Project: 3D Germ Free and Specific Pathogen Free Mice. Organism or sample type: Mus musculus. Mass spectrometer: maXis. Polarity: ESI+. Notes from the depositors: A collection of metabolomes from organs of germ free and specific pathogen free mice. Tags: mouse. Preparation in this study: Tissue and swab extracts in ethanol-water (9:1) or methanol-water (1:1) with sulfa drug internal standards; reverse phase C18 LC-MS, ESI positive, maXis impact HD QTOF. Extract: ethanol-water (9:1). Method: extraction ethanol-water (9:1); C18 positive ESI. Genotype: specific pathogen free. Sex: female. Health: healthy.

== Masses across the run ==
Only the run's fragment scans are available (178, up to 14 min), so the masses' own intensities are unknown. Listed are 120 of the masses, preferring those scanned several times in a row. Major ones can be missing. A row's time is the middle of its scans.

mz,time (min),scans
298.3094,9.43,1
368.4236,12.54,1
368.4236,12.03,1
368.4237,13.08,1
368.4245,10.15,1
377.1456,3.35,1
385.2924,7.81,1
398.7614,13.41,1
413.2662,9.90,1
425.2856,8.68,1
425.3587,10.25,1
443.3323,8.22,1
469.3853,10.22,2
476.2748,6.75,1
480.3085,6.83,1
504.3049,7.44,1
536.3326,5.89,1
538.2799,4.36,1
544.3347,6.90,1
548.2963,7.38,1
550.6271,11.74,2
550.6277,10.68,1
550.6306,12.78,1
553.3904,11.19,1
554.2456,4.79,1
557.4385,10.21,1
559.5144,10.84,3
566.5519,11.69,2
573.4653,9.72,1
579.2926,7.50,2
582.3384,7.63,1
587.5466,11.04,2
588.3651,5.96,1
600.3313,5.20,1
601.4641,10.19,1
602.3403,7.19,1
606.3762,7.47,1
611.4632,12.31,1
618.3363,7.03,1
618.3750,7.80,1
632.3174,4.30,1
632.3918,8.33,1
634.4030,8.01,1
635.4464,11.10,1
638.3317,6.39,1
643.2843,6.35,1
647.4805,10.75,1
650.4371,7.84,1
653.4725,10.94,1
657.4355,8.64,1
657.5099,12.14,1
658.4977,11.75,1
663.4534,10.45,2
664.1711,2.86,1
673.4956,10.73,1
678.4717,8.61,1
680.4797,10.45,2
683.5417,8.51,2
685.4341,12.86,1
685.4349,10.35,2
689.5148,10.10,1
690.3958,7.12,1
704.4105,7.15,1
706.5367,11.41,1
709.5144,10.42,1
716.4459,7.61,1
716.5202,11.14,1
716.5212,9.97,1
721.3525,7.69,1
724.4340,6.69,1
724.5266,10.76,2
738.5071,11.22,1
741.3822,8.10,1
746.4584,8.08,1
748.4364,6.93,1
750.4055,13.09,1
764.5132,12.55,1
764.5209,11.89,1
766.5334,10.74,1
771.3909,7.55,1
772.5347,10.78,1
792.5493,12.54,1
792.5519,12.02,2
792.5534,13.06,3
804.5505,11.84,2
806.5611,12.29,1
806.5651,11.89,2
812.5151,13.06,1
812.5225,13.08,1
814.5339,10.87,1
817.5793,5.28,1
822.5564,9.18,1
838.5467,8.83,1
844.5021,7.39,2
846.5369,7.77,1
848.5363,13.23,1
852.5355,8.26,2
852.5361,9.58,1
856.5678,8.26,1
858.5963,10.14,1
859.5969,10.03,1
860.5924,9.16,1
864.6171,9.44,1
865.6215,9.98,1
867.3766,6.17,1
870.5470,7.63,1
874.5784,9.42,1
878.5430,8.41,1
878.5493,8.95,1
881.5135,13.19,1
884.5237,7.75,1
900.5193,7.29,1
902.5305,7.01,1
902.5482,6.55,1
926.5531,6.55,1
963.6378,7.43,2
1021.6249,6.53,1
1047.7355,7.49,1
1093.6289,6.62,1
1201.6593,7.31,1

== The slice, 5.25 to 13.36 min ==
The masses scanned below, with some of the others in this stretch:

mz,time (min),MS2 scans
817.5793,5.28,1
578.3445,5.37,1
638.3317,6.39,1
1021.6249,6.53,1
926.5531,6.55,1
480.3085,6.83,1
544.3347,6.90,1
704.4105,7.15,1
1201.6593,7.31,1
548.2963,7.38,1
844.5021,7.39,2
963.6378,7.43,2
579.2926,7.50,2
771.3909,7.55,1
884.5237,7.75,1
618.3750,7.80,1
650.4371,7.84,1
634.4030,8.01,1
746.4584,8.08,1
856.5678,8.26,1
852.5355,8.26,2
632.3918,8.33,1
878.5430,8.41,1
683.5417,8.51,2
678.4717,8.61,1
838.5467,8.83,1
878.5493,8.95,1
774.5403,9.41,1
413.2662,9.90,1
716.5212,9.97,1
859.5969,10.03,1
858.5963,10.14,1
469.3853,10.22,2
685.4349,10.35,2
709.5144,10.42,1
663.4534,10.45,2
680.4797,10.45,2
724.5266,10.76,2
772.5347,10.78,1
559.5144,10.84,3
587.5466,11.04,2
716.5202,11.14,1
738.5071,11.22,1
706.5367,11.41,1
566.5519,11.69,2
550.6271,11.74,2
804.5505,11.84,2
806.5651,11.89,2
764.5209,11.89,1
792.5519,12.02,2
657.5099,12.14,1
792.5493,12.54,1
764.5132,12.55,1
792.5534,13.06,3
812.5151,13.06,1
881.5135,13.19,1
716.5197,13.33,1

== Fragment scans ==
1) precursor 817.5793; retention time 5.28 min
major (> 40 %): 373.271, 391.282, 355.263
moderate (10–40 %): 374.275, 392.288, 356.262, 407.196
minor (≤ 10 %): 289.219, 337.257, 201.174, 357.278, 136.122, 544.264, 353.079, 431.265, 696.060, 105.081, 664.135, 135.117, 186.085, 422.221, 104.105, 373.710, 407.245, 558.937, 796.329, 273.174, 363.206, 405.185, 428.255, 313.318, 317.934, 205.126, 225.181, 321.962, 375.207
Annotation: The ion is C48H81O10+.

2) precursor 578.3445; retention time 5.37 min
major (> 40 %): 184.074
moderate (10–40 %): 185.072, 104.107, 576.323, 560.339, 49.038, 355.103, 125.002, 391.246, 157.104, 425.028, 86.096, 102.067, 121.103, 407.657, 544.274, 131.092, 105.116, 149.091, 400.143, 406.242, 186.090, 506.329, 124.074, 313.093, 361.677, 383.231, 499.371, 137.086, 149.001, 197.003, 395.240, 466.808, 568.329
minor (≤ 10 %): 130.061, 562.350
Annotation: The ion is C28H53NO9P+.

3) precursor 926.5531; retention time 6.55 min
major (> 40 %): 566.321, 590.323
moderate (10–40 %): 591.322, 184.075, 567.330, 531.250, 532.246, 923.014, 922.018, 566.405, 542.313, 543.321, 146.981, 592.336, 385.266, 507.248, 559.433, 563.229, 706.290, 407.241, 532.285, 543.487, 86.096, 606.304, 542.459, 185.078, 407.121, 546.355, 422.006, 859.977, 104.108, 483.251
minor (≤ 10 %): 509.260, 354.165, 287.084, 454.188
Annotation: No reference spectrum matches. No formula scored well. Fragments with one fitting formula: 104.108 C5H14NO+, 86.096 C5H12N+.

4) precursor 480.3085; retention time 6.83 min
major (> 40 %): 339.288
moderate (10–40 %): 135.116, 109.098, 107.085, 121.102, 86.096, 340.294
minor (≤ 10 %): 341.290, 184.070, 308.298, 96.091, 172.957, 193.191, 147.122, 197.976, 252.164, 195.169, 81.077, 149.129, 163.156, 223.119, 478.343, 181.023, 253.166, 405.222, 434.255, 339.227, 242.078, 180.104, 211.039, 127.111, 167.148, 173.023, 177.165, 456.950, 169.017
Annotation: The ion is C23H47NO7P+. (p = 0.99).
Assigned peaks: 86.096 C5H12N+; 107.085 C8H11+; 127.111 C8H15O+; 135.116 C10H15+; 242.078 C7H17NO6P+; 339.288 C21H39O3+

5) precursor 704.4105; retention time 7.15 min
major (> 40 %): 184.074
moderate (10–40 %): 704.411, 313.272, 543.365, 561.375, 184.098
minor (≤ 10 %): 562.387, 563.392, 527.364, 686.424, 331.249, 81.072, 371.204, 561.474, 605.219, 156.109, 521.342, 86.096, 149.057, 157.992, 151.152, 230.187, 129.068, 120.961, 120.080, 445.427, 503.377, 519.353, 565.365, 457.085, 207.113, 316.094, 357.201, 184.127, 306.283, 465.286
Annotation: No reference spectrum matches. No formula scored well. Fragments with one fitting formula: 86.096 C5H12N+.

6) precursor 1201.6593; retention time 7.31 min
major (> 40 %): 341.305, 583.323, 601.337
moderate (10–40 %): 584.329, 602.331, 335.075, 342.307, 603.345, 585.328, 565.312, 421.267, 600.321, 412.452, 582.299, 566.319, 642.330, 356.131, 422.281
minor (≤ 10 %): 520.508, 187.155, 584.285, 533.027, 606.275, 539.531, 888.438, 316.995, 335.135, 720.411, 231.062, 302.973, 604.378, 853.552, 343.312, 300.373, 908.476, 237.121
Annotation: Ion formula probably C54H107O24P2+. This scan alone may not settle the call. Much of the strong signal is not assigned to this ion.

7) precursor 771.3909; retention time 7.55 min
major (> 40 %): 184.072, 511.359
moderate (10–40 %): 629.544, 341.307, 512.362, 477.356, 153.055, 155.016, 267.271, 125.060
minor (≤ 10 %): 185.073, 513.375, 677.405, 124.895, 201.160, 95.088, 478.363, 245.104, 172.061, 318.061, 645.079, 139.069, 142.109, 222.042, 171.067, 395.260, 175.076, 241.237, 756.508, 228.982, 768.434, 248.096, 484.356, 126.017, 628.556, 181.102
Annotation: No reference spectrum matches. No formula scored well. Fragments with one fitting formula: 153.055 C8H9O3+, 125.060 C7H9O2+.

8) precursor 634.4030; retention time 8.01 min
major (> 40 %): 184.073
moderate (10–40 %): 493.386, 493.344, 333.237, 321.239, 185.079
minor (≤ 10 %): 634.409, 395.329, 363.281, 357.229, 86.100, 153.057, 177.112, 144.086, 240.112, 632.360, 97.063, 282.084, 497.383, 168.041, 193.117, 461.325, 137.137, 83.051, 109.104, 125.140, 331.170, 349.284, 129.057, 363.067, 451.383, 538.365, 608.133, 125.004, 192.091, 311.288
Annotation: Ion formula probably C32H61NO9P+. This scan alone may not settle the call. (p = 0.55).
Assigned peaks: 168.041 C4H11NO4P+; 331.170 C23H23O2+; 349.284 C19H42O3P+; 395.329 C21H48O4P+; 493.344 C29H50O4P+; 493.386 C30H53O5+; 497.383 C29H53O6+; 538.365 C30H53NO5P+; 634.409 C32H61NO9P+ (precursor)

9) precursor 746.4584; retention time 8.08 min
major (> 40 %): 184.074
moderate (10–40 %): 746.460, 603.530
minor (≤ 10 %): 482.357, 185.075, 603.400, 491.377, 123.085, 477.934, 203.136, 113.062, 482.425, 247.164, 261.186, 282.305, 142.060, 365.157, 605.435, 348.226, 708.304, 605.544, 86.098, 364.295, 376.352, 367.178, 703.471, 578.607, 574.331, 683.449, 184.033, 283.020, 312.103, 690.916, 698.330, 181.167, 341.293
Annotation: Ion formula probably C38H69NO11P+. (p = 0.81).
Assigned peaks: 261.186 C17H25O2+; 283.020 C8H12O9P+; 312.103 C21H14NO2+; 365.157 C12H30O10P+; 603.400 C32H60O8P+; 605.435 C36H62O5P+; 746.460 C38H69NO11P+ (precursor)

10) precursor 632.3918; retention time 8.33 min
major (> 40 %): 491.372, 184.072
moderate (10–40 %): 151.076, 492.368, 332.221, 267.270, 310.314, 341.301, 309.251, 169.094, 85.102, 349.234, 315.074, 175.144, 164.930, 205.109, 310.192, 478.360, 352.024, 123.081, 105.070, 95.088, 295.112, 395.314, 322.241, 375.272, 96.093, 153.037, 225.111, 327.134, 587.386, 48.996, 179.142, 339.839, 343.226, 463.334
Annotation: Ion formula probably C32H59NO9P+. (p = 0.57).
Assigned peaks: 85.102 C6H13+; 105.070 C8H9+; 123.081 C8H11O+; 151.076 C9H11O2+; 179.142 C12H19O+; 205.109 C12H15NO2+•; 225.111 C12H17O4+; 295.112 C22H15O+; 327.134 C16H24O5P+; 332.221 C20H30NO3+; 395.314 C24H43O4+; 463.334 C28H48O3P+; 491.372 C30H51O5+; 492.368 C29H50NO5+

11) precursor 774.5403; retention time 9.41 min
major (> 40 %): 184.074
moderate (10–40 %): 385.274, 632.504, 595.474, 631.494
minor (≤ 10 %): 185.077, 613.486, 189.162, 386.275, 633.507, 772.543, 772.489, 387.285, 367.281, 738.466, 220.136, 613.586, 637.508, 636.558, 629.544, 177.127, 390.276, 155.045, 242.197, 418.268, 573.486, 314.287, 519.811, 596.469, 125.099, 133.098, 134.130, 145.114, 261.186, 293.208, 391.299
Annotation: Ion formula probably C45H77NO7P+. (p = 0.74).
Assigned peaks: 177.127 C12H17O+; 261.186 C17H25O2+; 385.274 C25H37O3+; 390.276 C20H41NO4P+; 573.486 C37H65O4+; 595.474 C39H63O4+

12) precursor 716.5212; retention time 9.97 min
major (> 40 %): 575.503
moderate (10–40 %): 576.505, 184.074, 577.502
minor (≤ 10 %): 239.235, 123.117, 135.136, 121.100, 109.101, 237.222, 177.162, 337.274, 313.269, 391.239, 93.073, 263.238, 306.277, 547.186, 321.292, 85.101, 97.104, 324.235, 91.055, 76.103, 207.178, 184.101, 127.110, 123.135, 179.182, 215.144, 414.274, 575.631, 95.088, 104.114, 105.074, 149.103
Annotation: The ion is C39H75NO8P+. (p = 1.00).
Assigned peaks: 109.101 C8H13+; 123.117 C9H15+; 237.222 C16H29O+; 575.503 C37H67O4+

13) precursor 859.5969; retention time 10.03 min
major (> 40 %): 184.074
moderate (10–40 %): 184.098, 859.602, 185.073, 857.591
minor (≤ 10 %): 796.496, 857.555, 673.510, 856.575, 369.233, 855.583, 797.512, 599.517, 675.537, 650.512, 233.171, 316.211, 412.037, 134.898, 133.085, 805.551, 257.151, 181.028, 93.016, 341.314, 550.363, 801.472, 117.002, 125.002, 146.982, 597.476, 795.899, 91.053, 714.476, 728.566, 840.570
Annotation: Ion formula probably C49H84N2O8P+.
Assigned peaks: 316.211 C16H30NO5+; 673.510 C40H70N2O4P+; 805.551 C45H78N2O8P+ loss of C4H6; 859.602 C49H84N2O8P+ (precursor)

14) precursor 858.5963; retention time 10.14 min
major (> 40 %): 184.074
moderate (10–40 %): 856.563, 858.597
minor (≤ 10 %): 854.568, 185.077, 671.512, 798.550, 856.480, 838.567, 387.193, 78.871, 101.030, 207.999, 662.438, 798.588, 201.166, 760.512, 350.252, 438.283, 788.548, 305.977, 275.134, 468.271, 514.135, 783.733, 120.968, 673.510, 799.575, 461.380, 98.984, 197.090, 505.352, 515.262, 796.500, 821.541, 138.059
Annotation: Ion C50H85NO8P+, likely [M+H]+ of C50H84NO8P; structure open. (p = 0.74).
Assigned peaks: 98.984 H4O4P+; 120.968 C2H2O4P+; 387.193 C19H32O6P+; 461.380 C33H49O+; 858.597 C50H85NO8P+ (precursor)

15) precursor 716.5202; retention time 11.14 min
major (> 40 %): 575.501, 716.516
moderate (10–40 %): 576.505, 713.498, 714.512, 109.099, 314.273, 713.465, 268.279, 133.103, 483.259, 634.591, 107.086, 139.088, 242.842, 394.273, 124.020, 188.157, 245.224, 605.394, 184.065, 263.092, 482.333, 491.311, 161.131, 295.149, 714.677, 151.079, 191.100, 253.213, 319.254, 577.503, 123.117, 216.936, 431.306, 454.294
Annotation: Lipid: PE 34:2 (C39H74NO8P, [M+H]+).
Assigned peaks: 107.086 C8H11+; 123.117 C9H15+; 263.092 C14H15O5+; 295.149 C23H19+; 394.273 C19H41NO5P+; 454.294 C21H45NO7P+; 491.311 C25H48O7P+; 575.501 C37H67O4+; 716.516 C39H75NO8P+ (precursor)

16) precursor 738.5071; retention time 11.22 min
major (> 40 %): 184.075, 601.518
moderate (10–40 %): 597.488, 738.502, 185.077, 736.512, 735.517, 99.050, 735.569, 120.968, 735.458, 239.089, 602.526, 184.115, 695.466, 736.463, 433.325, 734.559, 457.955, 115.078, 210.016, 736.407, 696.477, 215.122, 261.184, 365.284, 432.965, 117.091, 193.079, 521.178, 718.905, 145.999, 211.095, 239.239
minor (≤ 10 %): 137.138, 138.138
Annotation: Elutes with scan 15, and the two masses fit one molecule, C39H74NO8P, as [M+H]+ there and [M+Na]+ here. Without that clue: Ion formula probably C41H73NO8P+. (p = 0.80). Likely class: Glycerophospholipids.
Assigned peaks: 117.091 C6H13O2+; 120.968 C2H2O4P+; 210.016 C5H9NO6P+; 211.095 C11H15O4+; 261.184 C17H25O2+; 597.488 C39H65O4+; 601.518 C39H69O4+; 695.466 C39H68O8P+ loss of C2H5N; 696.477 C39H69O8P+•; 738.502 C41H73NO8P+ (precursor)

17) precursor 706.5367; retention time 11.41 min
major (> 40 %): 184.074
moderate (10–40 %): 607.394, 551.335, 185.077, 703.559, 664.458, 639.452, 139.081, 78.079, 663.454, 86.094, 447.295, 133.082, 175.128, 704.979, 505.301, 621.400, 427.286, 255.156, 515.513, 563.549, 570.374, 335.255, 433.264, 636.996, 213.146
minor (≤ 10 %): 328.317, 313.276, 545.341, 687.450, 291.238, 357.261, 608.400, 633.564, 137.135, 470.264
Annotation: Lipid: PC 30:0 (C38H76NO8P, [M+H]+).

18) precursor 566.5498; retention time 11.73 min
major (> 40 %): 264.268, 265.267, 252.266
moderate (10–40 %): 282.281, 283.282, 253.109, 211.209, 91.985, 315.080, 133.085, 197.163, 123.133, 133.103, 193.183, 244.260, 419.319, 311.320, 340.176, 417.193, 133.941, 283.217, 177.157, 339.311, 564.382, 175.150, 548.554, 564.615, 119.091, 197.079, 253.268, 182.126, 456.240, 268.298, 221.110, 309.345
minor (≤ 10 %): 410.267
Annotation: Lipid: Cer 18:1;O2/18:0 (C36H71NO3, [M+H]+). Double-bond positions are not determined.
Assigned peaks: 264.268 C18H34N+; 268.298 C18H38N+

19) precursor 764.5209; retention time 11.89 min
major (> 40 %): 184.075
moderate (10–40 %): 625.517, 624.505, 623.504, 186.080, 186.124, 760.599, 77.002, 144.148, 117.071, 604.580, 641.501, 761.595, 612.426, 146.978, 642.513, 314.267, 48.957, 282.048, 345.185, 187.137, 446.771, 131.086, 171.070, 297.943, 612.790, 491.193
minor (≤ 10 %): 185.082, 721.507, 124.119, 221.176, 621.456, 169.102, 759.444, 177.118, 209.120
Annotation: Ion formula probably C43H75NO8P+. (p = 0.79). Likely class: Glycerophospholipids.
Assigned peaks: 131.086 C10H11+; 185.082 C9H13O4+; 187.137 C13H17N+•; 221.176 C11H25O4+; 623.504 C41H67O4+; 625.517 C41H69O4+

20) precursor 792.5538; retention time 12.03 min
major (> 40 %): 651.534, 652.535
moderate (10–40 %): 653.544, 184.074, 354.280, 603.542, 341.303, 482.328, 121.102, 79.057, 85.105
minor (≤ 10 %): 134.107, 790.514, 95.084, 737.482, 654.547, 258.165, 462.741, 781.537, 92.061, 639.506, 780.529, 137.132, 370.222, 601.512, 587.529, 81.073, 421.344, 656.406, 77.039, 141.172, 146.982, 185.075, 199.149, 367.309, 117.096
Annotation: The ion is C45H79NO8P+. (p = 0.99).
Assigned peaks: 77.039 C6H5+; 121.102 C9H13+; 137.132 C10H17+; 199.149 C15H19+; 341.303 C21H41O3+; 354.280 C24H36NO+; 482.328 C30H44NO4+; 651.534 C43H71O4+

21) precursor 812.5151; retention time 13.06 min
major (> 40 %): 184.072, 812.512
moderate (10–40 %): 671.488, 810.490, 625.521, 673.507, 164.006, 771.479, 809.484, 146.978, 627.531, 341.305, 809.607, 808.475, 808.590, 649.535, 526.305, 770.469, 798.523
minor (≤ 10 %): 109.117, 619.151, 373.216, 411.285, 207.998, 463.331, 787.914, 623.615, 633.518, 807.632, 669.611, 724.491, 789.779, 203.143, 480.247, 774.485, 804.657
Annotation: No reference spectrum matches. No formula scored well. Mass differences fit C3H6 to 770.469.

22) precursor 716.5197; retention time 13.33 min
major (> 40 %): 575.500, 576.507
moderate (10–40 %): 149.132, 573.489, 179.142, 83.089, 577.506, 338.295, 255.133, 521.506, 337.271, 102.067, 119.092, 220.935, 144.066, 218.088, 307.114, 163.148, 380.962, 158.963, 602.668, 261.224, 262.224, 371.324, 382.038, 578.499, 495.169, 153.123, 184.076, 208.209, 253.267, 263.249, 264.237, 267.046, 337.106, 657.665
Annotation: Ion formula probably C39H75NO8P+. The call may need more than this one scan.

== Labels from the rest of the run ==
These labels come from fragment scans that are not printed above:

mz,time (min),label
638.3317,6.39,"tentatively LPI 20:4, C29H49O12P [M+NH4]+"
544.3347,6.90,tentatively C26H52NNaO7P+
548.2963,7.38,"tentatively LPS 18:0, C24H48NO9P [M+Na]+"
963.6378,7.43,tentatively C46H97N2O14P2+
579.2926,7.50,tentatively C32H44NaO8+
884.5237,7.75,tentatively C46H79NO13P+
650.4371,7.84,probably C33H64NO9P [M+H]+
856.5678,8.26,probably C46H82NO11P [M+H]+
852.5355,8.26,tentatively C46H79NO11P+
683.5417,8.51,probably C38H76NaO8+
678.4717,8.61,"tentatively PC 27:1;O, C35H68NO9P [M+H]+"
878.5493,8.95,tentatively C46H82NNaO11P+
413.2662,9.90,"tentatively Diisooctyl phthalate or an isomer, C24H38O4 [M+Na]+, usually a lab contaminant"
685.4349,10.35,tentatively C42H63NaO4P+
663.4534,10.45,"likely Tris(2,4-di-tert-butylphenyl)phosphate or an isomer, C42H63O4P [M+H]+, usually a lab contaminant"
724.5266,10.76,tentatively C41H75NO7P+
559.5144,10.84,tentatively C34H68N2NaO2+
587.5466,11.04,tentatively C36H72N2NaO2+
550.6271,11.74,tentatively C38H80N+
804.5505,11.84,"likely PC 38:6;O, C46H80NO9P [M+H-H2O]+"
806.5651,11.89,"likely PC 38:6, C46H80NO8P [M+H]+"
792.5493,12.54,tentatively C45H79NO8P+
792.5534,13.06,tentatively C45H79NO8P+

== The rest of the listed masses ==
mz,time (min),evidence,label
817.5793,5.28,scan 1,probably C48H81O10+
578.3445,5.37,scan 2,probably C28H53NO9P+
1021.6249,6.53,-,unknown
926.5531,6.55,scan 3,unknown
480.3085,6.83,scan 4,C23H47NO7P+
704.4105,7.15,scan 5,unknown
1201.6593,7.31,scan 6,tentatively C54H107O24P2+ (the spectrum may be mixed)
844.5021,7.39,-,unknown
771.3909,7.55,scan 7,unknown
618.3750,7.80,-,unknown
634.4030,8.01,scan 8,tentatively C32H61NO9P+
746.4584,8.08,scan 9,tentatively C38H69NO11P+
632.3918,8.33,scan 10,tentatively C32H59NO9P+
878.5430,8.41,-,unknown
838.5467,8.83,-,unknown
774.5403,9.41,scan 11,tentatively C45H77NO7P+
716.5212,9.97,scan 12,C39H75NO8P+
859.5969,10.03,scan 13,tentatively C49H84N2O8P+
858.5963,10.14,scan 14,probably C50H84NO8P [M+H]+
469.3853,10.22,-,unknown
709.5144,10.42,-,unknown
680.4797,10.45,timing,"probably [M+NH4]+ of the molecule that gives 663.4534 (likely Tris(2,4-di-tert-butylphenyl)phosphate or an isomer), usually a lab contaminant"
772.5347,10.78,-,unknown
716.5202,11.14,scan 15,"PE 34:2, C39H74NO8P [M+H]+"
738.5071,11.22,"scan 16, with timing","tentatively C41H73NO8P+, though it may just be [M+Na]+ of the molecule that gives 716.5202 (PE 34:2)"
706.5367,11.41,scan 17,"PC 30:0, C38H76NO8P [M+H]+"
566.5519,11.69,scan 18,"Cer 18:1;O2/18:0, C36H71NO3 [M+H]+"
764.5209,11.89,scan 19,tentatively C43H75NO8P+
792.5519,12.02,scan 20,C45H79NO8P+
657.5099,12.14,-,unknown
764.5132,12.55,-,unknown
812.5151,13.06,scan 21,unknown
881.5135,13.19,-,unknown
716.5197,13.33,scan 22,tentatively C39H75NO8P+

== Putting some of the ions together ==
- At 10.45 min, 2 masses probably come from one molecule, likely Tris(2,4-di-tert-butylphenyl)phosphate or an isomer (C42H63O4P), usually a lab contaminant: 663.4534 [M+H]+ and 680.4797 [M+NH4]+.